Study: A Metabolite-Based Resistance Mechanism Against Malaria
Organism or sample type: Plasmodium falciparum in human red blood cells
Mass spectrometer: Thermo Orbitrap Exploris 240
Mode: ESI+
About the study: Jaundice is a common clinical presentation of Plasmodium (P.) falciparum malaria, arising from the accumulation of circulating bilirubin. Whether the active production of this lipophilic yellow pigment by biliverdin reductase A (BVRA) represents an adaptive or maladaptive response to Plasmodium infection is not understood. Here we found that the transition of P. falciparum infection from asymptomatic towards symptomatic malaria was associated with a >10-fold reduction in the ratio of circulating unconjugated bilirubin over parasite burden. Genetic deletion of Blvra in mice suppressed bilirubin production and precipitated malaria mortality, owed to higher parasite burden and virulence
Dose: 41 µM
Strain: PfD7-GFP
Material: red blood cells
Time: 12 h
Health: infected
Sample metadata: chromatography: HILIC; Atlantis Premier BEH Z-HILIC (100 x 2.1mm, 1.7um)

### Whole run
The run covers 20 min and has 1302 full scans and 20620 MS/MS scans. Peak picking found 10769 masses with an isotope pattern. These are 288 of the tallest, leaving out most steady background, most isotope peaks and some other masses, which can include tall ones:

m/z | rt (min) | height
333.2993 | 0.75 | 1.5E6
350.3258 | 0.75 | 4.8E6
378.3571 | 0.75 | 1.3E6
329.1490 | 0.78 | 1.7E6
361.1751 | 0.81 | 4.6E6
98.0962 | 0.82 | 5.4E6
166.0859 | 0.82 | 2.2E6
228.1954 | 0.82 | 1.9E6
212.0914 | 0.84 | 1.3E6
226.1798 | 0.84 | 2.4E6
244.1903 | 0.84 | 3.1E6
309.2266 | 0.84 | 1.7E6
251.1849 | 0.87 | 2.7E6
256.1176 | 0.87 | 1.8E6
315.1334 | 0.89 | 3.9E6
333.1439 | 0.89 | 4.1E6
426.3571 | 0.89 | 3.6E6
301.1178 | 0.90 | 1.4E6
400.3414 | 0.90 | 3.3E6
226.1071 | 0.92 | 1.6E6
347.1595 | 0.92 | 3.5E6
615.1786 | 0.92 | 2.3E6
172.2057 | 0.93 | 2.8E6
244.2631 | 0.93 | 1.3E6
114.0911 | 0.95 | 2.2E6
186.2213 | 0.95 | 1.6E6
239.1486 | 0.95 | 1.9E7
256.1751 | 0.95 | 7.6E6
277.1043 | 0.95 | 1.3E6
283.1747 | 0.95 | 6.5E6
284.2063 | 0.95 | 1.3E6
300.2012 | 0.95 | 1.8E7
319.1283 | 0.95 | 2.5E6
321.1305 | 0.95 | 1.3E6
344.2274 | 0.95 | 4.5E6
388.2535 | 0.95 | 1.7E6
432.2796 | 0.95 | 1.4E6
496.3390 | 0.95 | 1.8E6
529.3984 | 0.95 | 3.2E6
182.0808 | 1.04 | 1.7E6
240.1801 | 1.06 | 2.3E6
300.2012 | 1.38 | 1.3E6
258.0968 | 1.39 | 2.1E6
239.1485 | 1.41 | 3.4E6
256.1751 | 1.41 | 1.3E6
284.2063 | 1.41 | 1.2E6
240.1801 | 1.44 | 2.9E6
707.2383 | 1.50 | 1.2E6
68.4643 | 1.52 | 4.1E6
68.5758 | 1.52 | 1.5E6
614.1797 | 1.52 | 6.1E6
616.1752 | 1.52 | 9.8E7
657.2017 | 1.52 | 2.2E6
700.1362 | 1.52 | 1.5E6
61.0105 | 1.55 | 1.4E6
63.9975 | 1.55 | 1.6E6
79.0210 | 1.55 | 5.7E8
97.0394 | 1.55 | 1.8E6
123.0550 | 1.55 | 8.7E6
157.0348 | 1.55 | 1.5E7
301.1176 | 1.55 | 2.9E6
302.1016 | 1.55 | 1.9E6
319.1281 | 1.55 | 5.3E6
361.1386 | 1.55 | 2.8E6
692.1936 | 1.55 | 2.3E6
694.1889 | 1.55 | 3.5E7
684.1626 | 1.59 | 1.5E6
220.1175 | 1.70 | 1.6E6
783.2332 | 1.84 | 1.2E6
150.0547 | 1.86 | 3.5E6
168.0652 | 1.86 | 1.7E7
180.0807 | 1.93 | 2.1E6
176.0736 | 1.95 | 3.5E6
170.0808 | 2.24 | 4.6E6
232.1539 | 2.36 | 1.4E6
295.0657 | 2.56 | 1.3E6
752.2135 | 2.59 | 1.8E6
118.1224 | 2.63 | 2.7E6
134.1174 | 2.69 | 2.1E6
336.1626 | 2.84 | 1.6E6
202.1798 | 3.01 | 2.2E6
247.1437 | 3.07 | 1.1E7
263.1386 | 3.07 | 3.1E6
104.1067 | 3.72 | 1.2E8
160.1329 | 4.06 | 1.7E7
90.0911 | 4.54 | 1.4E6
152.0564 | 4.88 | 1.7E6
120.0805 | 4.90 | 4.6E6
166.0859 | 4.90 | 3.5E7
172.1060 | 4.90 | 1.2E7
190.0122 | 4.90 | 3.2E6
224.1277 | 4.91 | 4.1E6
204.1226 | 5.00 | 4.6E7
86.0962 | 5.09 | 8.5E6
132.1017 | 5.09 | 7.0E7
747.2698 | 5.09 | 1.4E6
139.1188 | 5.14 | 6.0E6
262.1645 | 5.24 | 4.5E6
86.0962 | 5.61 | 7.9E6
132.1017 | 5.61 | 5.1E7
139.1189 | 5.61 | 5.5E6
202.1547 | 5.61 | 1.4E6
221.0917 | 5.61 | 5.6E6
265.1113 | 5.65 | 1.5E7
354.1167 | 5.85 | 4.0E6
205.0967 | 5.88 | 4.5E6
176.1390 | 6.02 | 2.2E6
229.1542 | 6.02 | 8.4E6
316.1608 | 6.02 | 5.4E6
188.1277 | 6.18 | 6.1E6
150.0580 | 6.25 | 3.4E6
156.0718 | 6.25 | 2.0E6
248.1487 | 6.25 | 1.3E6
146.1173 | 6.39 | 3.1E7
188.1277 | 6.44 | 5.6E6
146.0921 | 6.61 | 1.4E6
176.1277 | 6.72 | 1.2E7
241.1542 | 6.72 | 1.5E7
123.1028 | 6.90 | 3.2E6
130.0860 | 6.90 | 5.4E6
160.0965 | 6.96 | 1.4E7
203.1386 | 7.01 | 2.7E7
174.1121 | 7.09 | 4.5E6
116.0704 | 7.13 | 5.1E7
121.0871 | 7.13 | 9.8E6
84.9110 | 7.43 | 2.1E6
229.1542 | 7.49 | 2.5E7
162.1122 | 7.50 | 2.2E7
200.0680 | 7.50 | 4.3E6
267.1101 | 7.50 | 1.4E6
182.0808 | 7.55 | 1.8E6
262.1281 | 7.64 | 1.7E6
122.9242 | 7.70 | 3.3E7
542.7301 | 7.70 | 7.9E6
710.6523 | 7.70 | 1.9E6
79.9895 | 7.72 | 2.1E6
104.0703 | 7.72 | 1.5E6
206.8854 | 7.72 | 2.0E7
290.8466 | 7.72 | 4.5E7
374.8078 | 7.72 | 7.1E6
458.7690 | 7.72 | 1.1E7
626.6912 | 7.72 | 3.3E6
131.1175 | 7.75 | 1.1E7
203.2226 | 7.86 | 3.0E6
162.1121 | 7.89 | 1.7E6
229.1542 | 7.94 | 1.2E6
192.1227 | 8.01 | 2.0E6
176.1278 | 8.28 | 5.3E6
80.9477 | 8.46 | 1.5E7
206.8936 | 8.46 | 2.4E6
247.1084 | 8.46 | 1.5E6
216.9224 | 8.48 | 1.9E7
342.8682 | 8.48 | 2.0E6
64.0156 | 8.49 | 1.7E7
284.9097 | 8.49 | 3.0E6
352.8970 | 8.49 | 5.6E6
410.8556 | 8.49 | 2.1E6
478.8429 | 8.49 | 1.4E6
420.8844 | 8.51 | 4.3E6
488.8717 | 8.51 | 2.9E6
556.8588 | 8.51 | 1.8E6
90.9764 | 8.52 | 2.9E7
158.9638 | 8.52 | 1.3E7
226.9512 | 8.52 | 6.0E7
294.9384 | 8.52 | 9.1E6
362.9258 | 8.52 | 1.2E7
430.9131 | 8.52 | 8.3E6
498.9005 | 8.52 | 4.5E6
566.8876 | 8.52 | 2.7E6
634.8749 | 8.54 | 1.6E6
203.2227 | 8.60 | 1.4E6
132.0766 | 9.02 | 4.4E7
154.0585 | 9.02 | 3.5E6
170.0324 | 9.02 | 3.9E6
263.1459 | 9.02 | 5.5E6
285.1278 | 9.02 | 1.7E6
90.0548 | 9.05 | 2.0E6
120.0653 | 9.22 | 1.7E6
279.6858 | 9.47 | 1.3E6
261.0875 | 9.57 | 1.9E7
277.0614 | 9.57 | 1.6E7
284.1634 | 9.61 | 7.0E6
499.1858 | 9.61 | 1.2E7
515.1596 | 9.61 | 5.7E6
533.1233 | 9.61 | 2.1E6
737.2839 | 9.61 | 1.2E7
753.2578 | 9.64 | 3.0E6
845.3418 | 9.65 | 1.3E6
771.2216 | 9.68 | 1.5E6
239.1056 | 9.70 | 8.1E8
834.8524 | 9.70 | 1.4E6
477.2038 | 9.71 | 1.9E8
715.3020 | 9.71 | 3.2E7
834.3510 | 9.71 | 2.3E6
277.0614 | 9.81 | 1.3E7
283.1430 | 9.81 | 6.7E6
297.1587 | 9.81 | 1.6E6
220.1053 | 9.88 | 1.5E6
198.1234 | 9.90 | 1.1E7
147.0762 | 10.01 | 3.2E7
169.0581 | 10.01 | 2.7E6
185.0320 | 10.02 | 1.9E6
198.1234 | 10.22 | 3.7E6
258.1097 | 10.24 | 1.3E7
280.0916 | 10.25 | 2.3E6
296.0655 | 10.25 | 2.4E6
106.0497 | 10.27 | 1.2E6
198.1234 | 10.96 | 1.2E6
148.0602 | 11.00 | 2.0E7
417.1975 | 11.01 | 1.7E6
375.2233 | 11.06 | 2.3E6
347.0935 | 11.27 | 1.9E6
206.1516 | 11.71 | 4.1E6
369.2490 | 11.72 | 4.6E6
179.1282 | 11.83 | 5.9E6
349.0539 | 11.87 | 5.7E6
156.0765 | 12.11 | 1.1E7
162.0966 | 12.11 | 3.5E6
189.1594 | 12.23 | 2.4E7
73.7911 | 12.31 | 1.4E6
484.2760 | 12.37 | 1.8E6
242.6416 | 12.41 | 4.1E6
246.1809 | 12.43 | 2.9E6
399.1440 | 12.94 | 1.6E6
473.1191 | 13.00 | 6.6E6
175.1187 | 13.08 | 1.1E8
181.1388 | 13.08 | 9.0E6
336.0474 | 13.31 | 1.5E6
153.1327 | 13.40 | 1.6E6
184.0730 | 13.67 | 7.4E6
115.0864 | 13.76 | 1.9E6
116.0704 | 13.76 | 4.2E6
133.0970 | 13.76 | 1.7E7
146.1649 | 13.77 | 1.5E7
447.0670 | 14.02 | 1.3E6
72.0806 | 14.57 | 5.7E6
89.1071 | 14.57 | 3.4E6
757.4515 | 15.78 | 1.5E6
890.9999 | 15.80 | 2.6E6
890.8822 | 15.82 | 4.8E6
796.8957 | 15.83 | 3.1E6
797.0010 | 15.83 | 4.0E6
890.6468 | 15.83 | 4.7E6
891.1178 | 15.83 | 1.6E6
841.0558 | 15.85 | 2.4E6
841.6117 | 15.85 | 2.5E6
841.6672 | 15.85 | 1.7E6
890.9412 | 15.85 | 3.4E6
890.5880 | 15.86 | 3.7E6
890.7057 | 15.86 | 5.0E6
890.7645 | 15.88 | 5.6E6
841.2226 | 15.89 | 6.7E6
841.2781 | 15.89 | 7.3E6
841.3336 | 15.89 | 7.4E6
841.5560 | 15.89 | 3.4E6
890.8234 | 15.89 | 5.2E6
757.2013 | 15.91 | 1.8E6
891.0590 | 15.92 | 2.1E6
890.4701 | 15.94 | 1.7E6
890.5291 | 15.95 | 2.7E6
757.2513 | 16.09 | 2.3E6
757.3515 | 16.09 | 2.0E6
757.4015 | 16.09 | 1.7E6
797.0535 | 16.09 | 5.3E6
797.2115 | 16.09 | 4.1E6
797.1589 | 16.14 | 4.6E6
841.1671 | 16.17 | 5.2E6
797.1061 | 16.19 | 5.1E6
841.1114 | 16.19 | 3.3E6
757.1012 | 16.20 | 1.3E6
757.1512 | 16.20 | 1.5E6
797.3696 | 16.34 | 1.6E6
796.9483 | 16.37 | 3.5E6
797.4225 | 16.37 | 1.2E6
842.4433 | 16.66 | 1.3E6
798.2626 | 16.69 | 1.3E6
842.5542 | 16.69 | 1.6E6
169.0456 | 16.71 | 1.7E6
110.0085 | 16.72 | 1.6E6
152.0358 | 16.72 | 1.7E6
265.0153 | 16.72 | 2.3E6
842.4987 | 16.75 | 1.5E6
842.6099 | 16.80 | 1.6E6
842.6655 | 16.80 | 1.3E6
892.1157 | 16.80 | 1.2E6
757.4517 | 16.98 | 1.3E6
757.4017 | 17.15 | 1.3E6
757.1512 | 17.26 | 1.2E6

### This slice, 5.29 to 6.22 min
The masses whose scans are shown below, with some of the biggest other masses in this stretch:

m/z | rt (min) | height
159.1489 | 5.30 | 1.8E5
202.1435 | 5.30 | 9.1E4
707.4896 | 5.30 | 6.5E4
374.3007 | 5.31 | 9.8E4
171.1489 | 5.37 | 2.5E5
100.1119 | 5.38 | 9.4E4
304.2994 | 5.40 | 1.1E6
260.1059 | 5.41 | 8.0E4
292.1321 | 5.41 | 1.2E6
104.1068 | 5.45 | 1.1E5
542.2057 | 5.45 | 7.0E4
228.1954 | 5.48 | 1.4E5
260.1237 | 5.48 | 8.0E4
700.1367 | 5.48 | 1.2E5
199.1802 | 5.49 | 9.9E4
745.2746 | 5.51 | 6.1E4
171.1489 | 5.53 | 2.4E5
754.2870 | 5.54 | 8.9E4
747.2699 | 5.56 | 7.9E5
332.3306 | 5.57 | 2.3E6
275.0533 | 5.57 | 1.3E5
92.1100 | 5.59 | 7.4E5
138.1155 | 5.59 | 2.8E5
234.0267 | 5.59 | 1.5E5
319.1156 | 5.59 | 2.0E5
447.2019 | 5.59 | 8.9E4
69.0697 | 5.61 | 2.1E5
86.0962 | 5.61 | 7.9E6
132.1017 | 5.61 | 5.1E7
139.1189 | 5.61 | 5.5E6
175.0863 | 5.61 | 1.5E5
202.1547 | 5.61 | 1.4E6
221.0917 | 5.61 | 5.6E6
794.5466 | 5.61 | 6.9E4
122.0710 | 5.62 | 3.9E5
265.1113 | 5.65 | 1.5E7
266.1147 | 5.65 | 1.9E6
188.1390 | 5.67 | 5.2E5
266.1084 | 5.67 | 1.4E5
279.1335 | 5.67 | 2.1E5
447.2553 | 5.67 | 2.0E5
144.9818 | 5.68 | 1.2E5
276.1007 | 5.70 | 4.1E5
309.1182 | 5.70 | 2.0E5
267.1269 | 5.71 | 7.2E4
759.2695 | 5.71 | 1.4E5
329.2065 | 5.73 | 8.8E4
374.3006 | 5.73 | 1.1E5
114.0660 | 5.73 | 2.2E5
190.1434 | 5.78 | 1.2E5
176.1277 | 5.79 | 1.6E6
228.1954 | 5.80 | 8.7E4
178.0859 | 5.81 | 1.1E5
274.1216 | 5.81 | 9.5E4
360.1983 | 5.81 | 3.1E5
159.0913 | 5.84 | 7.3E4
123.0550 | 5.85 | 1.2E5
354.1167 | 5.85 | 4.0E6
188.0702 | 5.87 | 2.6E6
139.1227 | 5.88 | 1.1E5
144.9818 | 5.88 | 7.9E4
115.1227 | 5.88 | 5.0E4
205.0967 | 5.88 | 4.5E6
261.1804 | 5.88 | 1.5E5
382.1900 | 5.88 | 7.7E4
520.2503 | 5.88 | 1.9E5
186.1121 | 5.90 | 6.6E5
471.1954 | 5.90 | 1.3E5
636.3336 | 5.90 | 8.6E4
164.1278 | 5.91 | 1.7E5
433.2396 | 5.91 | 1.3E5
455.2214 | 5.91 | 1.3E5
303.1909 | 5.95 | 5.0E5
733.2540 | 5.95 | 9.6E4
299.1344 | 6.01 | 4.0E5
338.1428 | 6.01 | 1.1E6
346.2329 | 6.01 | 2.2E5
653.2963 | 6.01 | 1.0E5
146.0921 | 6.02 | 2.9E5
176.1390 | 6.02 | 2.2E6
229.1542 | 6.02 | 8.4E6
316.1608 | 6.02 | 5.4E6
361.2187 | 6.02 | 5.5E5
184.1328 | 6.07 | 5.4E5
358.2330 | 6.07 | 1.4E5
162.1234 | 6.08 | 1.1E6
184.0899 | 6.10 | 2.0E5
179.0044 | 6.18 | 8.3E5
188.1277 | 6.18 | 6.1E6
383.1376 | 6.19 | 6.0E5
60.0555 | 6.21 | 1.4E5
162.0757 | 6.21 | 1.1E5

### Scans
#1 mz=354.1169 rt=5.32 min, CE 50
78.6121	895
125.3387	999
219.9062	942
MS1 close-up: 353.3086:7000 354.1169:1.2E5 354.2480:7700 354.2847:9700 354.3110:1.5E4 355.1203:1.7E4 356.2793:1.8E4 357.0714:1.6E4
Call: Best ion formula, uncertain: C12H21KN5O5+. This ion alone may not settle the call. Some main peaks are unassigned, so the spectrum may be mixed.

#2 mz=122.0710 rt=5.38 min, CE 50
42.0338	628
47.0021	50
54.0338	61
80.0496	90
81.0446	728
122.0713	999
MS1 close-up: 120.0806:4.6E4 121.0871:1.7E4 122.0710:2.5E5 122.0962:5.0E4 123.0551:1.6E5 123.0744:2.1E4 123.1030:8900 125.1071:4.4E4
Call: Composition C6H8N3+; not identified further. (p = 1.00).
Peak formulas, by exact mass: m/z 42.0338 C2H4N+ (loss of C4H4N2) | m/z 54.0338 C3H4N+ (loss of C3H4N2) | m/z 80.0496 C5H6N+ (loss of CH2N2) | m/z 81.0446 C4H5N2+ (loss of C2H3N) | m/z 122.0713 precursor

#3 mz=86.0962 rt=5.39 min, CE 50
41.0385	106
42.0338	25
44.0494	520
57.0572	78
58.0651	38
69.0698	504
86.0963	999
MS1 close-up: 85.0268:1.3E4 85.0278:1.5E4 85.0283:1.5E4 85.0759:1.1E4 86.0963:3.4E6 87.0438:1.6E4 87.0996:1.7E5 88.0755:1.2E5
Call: Composition C5H12N+; not identified further. (p = 1.00).
Peak formulas, by exact mass: m/z 41.0385 C3H5+ (loss of C2H7N) | m/z 42.0338 C2H4N+ (loss of C3H8) | m/z 44.0494 C2H6N+ (loss of C3H6) | m/z 58.0651 C3H8N+ (loss of C2H4) | m/z 69.0698 C5H9+ (loss of NH3) | m/z 86.0963 precursor

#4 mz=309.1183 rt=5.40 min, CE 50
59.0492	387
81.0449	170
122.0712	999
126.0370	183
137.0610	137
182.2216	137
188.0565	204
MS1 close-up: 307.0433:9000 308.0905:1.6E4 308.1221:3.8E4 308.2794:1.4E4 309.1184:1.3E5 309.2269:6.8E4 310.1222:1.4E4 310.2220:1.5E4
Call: Fragments with one fitting formula: 122.0712 C6H8N3+, 81.0449 C4H5N2+, 59.0492 C3H7O+. Formula: undetermined. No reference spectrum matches.

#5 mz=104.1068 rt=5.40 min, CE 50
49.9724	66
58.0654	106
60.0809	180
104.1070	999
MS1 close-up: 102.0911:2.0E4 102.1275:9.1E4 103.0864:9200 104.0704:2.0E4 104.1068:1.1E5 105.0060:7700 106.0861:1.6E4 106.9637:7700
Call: Composition C5H14NO+; not identified further. (p = 1.00). Class: Organonitrogen compounds.
Peak formulas, by exact mass: m/z 58.0654 C3H8N+ (loss of C2H6O) | m/z 60.0809 C3H10N+ (loss of C2H4O) | m/z 104.1070 precursor

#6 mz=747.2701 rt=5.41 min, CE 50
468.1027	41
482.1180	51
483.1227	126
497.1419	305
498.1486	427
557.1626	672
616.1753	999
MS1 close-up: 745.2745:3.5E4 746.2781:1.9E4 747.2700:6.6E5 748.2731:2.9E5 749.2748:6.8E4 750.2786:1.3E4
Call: Best formula C33H37F3N8O9 as [M+H]+; not identified further.

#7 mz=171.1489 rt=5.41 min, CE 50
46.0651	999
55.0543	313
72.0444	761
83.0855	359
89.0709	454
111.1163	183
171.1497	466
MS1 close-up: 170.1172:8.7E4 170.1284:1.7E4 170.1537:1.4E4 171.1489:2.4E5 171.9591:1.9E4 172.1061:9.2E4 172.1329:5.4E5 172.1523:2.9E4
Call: C9H18N2O, seen as [M+H]+; assigned to 3-Cyclohexyl-1,1-dimethylurea, CN(C)C(=O)NC1CCCCC1. (p = 0.92).
Ranked candidates for C9H18N2O [M+H]+: 3-Cyclohexyl-1,1-dimethylurea, CN(C)C(=O)NC1CCCCC1: 0.92 | not listed: 0.08
Peak formulas, by exact mass: m/z 46.0651 C2H8N+ (loss of C7H11NO) | m/z 55.0543 C4H7+ (loss of C5H12N2O) | m/z 72.0444 C3H6NO+ (loss of C6H13N) | m/z 83.0855 C6H11+ (piece *C1CCCCC1) | m/z 89.0709 C3H9N2O+ (loss of C6H10) | m/z 111.1163 C8H15+ (loss of CH4N2O) | m/z 171.1497 precursor

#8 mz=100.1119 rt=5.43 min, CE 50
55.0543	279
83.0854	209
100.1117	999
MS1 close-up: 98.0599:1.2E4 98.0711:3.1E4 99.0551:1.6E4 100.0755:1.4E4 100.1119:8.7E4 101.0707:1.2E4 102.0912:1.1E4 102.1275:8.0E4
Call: Composition C6H14N+; not identified further. (p = 1.00).
Peak formulas, by exact mass: m/z 55.0543 C4H7+ (loss of C2H7N) | m/z 83.0854 C6H11+ (loss of NH3) | m/z 100.1117 precursor

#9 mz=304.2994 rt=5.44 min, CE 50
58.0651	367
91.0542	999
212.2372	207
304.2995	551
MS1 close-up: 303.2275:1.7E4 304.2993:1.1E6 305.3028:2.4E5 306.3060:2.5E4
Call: [M]+ of C21H38N: Benzododecinium, CCCCCCCCCCCC[N+](C)(C)Cc1ccccc1, or an isomer much like it. (p = 0.97). Class: Benzene and substituted derivatives.
Peak formulas, by exact mass: m/z 58.0651 C3H8N+ | m/z 91.0542 C7H7+ | m/z 212.2372 C14H30N+ (loss of C7H8) | m/z 304.2995 precursor

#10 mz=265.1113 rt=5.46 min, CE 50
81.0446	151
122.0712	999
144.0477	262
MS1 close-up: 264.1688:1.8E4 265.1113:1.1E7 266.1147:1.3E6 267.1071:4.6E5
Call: Thiamine, C12H17N4OS, [M]+, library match (level 2). SMILES Cc1ncc(C[n+]2csc(CCO)c2C)c(=N)[nH]1.
Peak formulas, by exact mass: m/z 81.0446 C4H5N2+ (loss of C8H12N2OS) | m/z 122.0712 C6H8N3+ (piece *Cc1cnc(C)[nH]c1=N) | m/z 144.0477 C6H10NOS+ (loss of C6H7N3)

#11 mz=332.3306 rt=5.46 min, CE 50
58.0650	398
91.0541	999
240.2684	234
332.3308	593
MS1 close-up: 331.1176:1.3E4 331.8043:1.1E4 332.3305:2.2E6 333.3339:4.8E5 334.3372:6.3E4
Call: Composition C23H42N+; not identified further. (p = 1.00).
Peak formulas, by exact mass: m/z 58.0650 C3H8N+ | m/z 91.0541 C7H7+ | m/z 240.2684 C16H34N+ (loss of C7H8) | m/z 332.3308 precursor

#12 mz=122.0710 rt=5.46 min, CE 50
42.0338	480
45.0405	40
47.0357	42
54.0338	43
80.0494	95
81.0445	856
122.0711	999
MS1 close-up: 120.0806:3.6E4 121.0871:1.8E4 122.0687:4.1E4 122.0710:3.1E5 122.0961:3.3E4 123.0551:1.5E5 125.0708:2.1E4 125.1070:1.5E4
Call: Elutes with scan 10, which has this ion among its fragments, so it may be a piece formed before the scan. From this scan alone: Composition C6H8N3+; not identified further. (p = 1.00).
Peak formulas, by exact mass: m/z 42.0338 C2H4N+ (loss of C4H4N2) | m/z 54.0338 C3H4N+ (loss of C3H4N2) | m/z 80.0494 C5H6N+ (loss of CH2N2) | m/z 81.0445 C4H5N2+ (loss of C2H3N) | m/z 122.0711 precursor

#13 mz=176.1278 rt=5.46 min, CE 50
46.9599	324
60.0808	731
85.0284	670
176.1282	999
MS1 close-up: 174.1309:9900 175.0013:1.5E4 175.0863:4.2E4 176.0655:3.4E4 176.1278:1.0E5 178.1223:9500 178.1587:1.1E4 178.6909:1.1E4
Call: Composition C8H18NO3+; not identified further. (p = 0.99).
Peak formulas, by exact mass: m/z 60.0808 C3H10N+ (loss of C5H8O3) | m/z 85.0284 C4H5O2+ | m/z 176.1282 precursor

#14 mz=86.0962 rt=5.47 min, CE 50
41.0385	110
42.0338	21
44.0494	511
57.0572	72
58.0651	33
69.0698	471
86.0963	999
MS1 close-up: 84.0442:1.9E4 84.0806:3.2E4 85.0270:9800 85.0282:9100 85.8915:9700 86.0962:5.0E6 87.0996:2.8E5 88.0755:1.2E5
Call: Composition C5H12N+; not identified further. Possibly formed in the source. (p = 1.00).
Peak formulas, by exact mass: m/z 41.0385 C3H5+ (loss of C2H7N) | m/z 42.0338 C2H4N+ (loss of C3H8) | m/z 44.0494 C2H6N+ (loss of C3H6) | m/z 58.0651 C3H8N+ (loss of C2H4) | m/z 69.0698 C5H9+ (loss of NH3) | m/z 86.0963 precursor

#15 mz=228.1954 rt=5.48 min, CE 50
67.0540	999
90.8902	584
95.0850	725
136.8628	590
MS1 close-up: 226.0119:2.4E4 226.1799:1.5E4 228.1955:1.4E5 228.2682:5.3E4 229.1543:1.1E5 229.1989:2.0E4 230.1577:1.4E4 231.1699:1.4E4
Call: Composition C13H26NO2+; not identified further. (p = 0.99).
Peak formulas, by exact mass: m/z 67.0540 C5H7+ (loss of C8H19NO2) | m/z 95.0850 C7H11+ (loss of C6H15NO2)

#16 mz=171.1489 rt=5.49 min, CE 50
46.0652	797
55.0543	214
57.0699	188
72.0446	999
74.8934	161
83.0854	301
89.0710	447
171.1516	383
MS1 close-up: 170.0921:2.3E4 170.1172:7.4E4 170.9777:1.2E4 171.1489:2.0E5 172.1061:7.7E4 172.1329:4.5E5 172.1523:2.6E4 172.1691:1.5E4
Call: C9H18N2O, seen as [M+H]+; assigned to 3-Cyclohexyl-1,1-dimethylurea, CN(C)C(=O)NC1CCCCC1. (p = 0.92). Class: Organic carbonic acids and derivatives.
Ranked candidates for C9H18N2O [M+H]+: 3-Cyclohexyl-1,1-dimethylurea, CN(C)C(=O)NC1CCCCC1: 0.92 | not listed: 0.08
Peak formulas, by exact mass: m/z 46.0652 C2H8N+ (loss of C7H11NO) | m/z 55.0543 C4H7+ (loss of C5H12N2O) | m/z 57.0699 C4H9+ (loss of C5H10N2O) | m/z 72.0446 C3H6NO+ (loss of C6H13N) | m/z 83.0854 C6H11+ (piece *C1CCCCC1) | m/z 89.0710 C3H9N2O+ (loss of C6H10)

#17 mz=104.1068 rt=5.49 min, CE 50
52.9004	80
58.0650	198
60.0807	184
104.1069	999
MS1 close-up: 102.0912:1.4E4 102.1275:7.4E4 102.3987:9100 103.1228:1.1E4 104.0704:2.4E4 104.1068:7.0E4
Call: Composition C5H14NO+; not identified further. (p = 1.00). Class: Organonitrogen compounds.
Peak formulas, by exact mass: m/z 58.0650 C3H8N+ (loss of C2H6O) | m/z 60.0807 C3H10N+ (loss of C2H4O) | m/z 104.1069 precursor

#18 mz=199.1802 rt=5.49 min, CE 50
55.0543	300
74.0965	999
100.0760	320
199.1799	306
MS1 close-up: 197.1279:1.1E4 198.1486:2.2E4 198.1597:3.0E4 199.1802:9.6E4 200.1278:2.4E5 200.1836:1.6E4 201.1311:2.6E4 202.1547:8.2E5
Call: Ion C11H23N2O+, likely [M+H]+ of C11H22N2O; structure open. (p = 0.94).
Ranked candidates for C11H22N2O [M+H]+: 3-cyclohexyl-1,1-diethylurea, CCN(CC)C(=O)NC1CCCCC1: 0.20 | not listed: 0.80
Peak formulas, by exact mass: m/z 55.0543 C4H7+ (loss of C7H16N2O) | m/z 74.0965 C4H12N+ (loss of C7H11NO) | m/z 100.0760 C5H10NO+ (loss of C6H13N) | m/z 199.1799 precursor

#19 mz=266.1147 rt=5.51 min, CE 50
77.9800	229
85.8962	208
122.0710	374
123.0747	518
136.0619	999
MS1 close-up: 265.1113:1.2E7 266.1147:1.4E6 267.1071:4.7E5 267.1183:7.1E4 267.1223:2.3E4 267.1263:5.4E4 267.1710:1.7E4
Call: Composition C12H17N4OS+; not identified further. The selected precursor is its M+1 isotope peak.

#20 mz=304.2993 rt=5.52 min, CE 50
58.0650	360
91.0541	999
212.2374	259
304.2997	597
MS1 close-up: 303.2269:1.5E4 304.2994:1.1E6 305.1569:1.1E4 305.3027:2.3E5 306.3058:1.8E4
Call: [M]+ of C21H38N: Benzododecinium, CCCCCCCCCCCC[N+](C)(C)Cc1ccccc1, or an isomer much like it. (p = 0.97).
Peak formulas, by exact mass: m/z 58.0650 C3H8N+ | m/z 91.0541 C7H7+ | m/z 212.2374 C14H30N+ (loss of C7H8) | m/z 304.2997 precursor

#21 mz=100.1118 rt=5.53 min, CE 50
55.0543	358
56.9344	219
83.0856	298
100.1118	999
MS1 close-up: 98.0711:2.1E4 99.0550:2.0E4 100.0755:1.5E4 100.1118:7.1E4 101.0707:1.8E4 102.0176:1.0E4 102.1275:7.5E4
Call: Composition C6H14N+; not identified further. (p = 1.00).
Peak formulas, by exact mass: m/z 55.0543 C4H7+ (loss of C2H7N) | m/z 83.0856 C6H11+ (loss of NH3) | m/z 100.1118 precursor

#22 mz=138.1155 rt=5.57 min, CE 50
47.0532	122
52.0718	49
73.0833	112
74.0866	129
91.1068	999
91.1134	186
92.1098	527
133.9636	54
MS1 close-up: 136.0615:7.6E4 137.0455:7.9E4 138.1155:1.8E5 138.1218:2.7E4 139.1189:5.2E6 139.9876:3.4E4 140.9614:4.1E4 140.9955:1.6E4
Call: Neutral losses: CH2O2 to 92.1098, C3H9NO2 to 47.0532. Formula: undetermined. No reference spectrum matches.

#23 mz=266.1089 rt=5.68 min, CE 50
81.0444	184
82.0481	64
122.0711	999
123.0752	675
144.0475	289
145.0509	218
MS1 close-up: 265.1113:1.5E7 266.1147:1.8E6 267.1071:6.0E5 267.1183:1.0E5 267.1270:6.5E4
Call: Fragments with one fitting formula: 145.0509 C7H5N4+, 81.0444 C4H5N2+. Formula: undetermined. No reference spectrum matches. The spectrum may be mixed.

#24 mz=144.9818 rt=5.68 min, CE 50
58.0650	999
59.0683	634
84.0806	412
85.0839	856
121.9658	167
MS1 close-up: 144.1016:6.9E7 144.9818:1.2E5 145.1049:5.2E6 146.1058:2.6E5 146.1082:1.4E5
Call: Likely inorganic or metal-containing ion. This scan alone may not settle the call. (p = 0.78) The spectrum may be mixed.

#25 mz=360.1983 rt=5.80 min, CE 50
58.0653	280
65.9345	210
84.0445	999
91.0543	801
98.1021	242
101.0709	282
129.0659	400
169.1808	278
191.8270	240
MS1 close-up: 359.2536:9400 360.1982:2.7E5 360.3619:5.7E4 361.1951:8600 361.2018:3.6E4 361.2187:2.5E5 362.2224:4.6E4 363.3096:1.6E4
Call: Fragments with one fitting formula: 129.0659 C5H9N2O2+, 101.0709 C4H9N2O+, 91.0543 C7H7+, 84.0445 C4H6NO+, 58.0653 C3H8N+. Ranked ion formulas (unconfirmed): C13H26N7O5+, score 0.27. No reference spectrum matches.

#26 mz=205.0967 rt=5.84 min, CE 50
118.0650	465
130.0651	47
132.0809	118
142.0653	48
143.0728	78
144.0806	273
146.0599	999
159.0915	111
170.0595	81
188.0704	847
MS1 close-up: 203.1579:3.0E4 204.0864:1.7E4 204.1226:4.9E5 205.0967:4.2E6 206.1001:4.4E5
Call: C11H12N2O2, seen as [M+H]+. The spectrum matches Tryptophan, NC(Cc1c[nH]c2ccccc12)C(=O)O (MSI level 2).
Peak formulas, by exact mass: m/z 118.0650 C8H8N+ (piece *c1c[nH]c2ccccc12) | m/z 130.0651 C9H8N+ indolylmethyl (quinolinium) | m/z 132.0809 C9H10N+ (piece *Cc1c[nH]c2ccccc12) | m/z 142.0653 C10H8N+ (loss of CH5NO2) | m/z 144.0806 C10H10N+ (loss of CH3NO2) | m/z 146.0599 C9H8NO+ (loss of C2H5NO) | m/z 159.0915 C10H11N2+ tryptophan immonium | m/z 170.0595 C11H8NO+ (loss of H2O + NH3) | m/z 188.0704 C11H10NO2+ (loss of NH3)

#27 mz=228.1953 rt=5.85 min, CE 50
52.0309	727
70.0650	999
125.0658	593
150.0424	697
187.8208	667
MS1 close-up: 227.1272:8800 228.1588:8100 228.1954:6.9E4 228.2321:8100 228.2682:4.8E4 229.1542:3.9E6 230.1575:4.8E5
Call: Composition C13H26NO2+; not identified further.

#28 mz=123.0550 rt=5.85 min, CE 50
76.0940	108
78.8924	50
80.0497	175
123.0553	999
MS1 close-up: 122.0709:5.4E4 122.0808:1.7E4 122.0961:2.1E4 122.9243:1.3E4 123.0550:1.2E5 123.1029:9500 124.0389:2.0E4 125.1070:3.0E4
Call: Ion C6H7N2O+, likely [M+H]+ of C6H6N2O; structure open. (p = 0.83).
Ranked candidates for C6H6N2O [M+H]+: Nicotinamide, NC(=O)c1cccnc1: 0.43 | Isonicotinamide, NC(=O)c1ccncc1: 0.09 | 4H-pyrrolo[1,2-e][1,2,5]oxadiazine, C1=NOc2cccn2C1: 0.04 | not listed: 0.44
Peak formulas, by exact mass: m/z 80.0497 C5H6N+ (loss of HNCO) | m/z 123.0553 precursor

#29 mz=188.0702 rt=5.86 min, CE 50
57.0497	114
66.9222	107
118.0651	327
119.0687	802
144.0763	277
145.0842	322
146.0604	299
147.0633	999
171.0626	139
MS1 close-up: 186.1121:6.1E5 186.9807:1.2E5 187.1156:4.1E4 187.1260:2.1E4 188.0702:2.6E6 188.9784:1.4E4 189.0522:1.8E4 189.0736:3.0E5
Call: Appears at about the same time as scan 26, and together they fit one molecule, C11H12N2O2, as [M+H]+ there and [M+H-NH3]+ here. The ion is then C11H10NO2+.

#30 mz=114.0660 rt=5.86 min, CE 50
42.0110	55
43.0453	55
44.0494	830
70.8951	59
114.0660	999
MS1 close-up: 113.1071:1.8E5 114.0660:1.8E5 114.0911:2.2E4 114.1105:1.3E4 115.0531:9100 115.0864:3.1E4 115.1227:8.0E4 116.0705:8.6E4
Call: Ion C4H8N3O+, likely [M+H]+ of C4H7N3O; structure open. (p = 0.83).
Ranked candidates for C4H7N3O [M+H]+: Creatinine, CN1CC(=O)NC1=N: 0.37 | not listed: 0.63
Peak formulas, by exact mass: m/z 44.0494 C2H6N+ (loss of C2H2N2O) | m/z 114.0660 precursor

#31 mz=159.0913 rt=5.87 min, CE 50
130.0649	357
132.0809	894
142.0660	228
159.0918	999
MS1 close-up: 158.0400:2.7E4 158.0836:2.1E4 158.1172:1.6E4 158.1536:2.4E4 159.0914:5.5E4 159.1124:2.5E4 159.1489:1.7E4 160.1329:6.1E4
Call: Appears at about the same time as scan 26, whose fragments include this mass, so it may be a piece broken off in the ion source. Going by this scan only: Ion C10H11N2+, likely [M+H]+ of C10H10N2; structure open. (p = 0.81).
Ranked candidates for C10H10N2 [M+H]+: 1,2,3,4-tetrahydropyrrolo[2,3-b]indole, c1ccc2c3c([nH]c2c1)NCC3: 0.15 | not listed: 0.85
Peak formulas, by exact mass: m/z 130.0649 C9H8N+ (loss of CH3N) | m/z 132.0809 C9H10N+ (loss of HCN) | m/z 159.0918 precursor

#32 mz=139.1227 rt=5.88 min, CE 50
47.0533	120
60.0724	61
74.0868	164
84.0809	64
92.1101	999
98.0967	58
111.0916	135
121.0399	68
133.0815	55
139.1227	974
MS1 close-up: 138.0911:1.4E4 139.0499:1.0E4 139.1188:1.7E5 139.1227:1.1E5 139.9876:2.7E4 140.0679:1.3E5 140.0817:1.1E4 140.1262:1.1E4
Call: Composition C8H15N2+; not identified further. This scan alone may not settle the call. Some main peaks are unassigned, so the spectrum may be mixed. The spectrum may be mixed.

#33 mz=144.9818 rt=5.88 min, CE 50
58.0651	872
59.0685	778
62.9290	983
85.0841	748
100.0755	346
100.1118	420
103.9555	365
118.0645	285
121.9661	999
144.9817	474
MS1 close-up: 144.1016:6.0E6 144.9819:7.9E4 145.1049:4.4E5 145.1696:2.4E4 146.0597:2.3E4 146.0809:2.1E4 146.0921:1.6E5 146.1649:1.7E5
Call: Likely inorganic or metal-containing ion. This scan alone may not settle the call. (p = 0.78) The spectrum may be mixed.

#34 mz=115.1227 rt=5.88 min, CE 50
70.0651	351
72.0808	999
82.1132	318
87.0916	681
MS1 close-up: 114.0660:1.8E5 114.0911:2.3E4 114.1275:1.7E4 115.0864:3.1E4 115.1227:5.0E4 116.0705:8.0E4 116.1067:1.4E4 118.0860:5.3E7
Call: Ion C6H15N2+, likely [M+H]+ of C6H14N2; structure open. (p = 0.77).
Ranked candidates for C6H14N2 [M+H]+: 1-ethylpiperazine, CCN1CCNCC1: 0.10 | 1,4-Dimethylpiperazine, CN1CCN(C)CC1: 0.06 | not listed: 0.84
Peak formulas, by exact mass: m/z 70.0651 C4H8N+ (loss of C2H7N) | m/z 72.0808 C4H10N+ (loss of C2H5N) | m/z 87.0916 C4H11N2+ (loss of C2H4)

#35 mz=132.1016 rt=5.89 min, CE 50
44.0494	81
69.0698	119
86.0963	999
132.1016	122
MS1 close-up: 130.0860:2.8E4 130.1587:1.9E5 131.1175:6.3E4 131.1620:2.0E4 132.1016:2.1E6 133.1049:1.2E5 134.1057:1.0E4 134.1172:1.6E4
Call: Likely Leucine, CC(C)CC(N)C(=O)O or a close isomer (C6H13NO2, [M+H]+). (p = 0.82).
Peak formulas, by exact mass: m/z 44.0494 C2H6N+ (loss of C4H8O2) | m/z 69.0698 C5H9+ (loss of CH5NO2) | m/z 86.0963 C5H12N+ (loss of CH2O2) | m/z 132.1016 precursor

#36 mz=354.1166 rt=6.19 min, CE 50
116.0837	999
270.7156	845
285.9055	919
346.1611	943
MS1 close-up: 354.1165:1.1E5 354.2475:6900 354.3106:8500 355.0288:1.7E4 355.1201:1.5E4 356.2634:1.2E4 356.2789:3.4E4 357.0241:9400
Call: Composition C12H21KN5O5+; not identified further. This ion alone may not settle the call. Some main peaks are unassigned, so the spectrum may be mixed.

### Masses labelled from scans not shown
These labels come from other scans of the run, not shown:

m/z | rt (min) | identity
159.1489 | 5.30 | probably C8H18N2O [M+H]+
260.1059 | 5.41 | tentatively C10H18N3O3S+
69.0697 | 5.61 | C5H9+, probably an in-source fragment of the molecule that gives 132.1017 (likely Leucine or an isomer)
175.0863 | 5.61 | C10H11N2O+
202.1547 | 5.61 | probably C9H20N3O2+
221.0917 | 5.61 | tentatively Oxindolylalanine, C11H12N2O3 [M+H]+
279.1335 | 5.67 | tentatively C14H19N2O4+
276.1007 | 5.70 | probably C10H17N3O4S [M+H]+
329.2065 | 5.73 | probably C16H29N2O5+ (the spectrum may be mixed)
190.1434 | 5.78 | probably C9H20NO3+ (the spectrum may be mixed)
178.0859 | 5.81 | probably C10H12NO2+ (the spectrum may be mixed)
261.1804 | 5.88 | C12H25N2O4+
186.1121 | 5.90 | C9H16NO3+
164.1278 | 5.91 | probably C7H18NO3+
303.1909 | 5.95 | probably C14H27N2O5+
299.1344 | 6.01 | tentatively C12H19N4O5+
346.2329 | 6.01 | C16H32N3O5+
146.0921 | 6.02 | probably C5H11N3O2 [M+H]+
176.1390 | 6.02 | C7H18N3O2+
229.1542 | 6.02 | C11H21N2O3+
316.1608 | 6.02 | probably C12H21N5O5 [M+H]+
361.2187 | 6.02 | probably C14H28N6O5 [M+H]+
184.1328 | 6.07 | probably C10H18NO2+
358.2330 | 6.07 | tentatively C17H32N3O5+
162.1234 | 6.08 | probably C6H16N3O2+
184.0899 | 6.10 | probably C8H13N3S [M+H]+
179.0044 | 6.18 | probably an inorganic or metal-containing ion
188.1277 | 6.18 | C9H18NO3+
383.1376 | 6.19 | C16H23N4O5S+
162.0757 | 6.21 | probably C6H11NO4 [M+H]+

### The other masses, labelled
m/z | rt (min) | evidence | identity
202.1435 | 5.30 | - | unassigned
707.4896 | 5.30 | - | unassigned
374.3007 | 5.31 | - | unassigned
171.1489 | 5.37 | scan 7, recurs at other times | 3-Cyclohexyl-1,1-dimethylurea, C9H18N2O [M+H]+ (perhaps background, or a peak's tail)
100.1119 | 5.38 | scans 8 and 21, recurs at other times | C6H14N+ (perhaps background, or a peak's tail)
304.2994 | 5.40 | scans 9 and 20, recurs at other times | Benzododecinium or an isomer, C21H38N [M]+, usually a lab contaminant (perhaps background, or a peak's tail)
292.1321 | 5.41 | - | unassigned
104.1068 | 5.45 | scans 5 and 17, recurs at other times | C5H14NO+ (perhaps background, or a peak's tail)
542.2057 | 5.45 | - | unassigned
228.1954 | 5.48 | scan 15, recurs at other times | C13H26NO2+ (perhaps background, or a peak's tail)
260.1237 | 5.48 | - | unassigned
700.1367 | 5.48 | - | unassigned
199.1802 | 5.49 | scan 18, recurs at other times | probably C11H22N2O [M+H]+ (perhaps background, or a peak's tail)
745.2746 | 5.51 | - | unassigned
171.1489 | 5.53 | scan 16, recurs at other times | 3-Cyclohexyl-1,1-dimethylurea, C9H18N2O [M+H]+ (perhaps background, or a peak's tail)
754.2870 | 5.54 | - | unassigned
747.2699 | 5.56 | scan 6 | probably C33H37F3N8O9 [M+H]+
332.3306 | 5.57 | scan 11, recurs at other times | C23H42N+ (perhaps background, or a peak's tail)
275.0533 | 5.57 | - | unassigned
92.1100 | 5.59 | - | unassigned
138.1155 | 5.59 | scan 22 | unassigned
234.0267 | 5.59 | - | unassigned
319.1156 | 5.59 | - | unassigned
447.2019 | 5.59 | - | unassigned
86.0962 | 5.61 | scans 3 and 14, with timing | C5H12N+, probably an in-source fragment of the molecule that gives 132.1017 (likely Leucine or an isomer)
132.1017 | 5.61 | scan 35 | likely Leucine or an isomer, C6H13NO2 [M+H]+
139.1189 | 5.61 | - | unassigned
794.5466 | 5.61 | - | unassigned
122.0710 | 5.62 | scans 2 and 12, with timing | C6H8N3+, probably an in-source fragment of the molecule that gives 265.1113 (putatively Thiamine)
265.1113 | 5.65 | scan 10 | putatively Thiamine, C12H17N4OS [M]+
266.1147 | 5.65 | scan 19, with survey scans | probably an isotope peak of 265.1113
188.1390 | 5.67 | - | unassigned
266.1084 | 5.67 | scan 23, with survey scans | probably an isotope peak of 265.1113
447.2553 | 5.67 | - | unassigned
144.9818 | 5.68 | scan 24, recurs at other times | probably an inorganic or metal-containing ion (perhaps background, or a peak's tail)
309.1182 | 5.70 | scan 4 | unassigned
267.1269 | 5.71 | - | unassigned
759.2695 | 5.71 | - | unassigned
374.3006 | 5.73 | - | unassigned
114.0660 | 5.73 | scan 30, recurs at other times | probably C4H7N3O [M+H]+ (perhaps background, or a peak's tail)
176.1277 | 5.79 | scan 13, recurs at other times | C8H18NO3+ (perhaps background, or a peak's tail)
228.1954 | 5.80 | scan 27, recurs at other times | probably C13H26NO2+ (perhaps background, or a peak's tail)
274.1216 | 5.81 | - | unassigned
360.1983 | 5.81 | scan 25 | unassigned
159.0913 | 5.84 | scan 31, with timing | C10H11N2+, probably an in-source fragment of the molecule that gives 205.0967 (putatively Tryptophan)
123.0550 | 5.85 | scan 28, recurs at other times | probably C6H6N2O [M+H]+ (perhaps background, or a peak's tail)
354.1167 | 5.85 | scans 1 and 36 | tentatively C12H21KN5O5+ (the spectrum may be mixed)
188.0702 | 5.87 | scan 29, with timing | probably [M+H-NH3]+ of the molecule that gives 205.0967 (putatively Tryptophan)
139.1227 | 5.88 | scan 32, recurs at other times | probably C8H15N2+ (the spectrum may be mixed) (perhaps background, or a peak's tail)
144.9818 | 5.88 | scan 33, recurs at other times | probably an inorganic or metal-containing ion (perhaps background, or a peak's tail)
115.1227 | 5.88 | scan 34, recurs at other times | probably C6H14N2 [M+H]+ (perhaps background, or a peak's tail)
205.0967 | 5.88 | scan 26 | putatively Tryptophan, C11H12N2O2 [M+H]+
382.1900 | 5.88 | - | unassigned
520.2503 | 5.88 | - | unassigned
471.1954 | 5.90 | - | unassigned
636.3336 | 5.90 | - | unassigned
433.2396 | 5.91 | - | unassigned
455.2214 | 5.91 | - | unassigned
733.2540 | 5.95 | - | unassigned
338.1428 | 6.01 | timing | probably [M+Na]+ of the molecule that gives 316.1608 (C12H21N5O5)
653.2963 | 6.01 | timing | probably [2M+Na]+ of the molecule that gives 316.1608 (C12H21N5O5)
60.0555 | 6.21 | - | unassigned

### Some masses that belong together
- At 5.61 min, 3 masses probably come from one molecule, likely Leucine or an isomer (C6H13NO2): 132.1017 [M+H]+, 69.0697 fragment and 86.0962 fragment.
- At 5.65 min, 2 masses probably come from one molecule, putatively Thiamine (C12H17N4OS): 265.1113 [M]+ and 122.0710 fragment.
- At 5.88 min, 3 masses probably come from one molecule, putatively Tryptophan (C11H12N2O2): 205.0967 [M+H]+, 188.0702 [M+H-NH3]+ and 159.0913 fragment.
- At 6.02 min, 3 masses probably come from one molecule, C12H21N5O5: 316.1608 [M+H]+, 338.1428 [M+Na]+ and 653.2963 [2M+Na]+.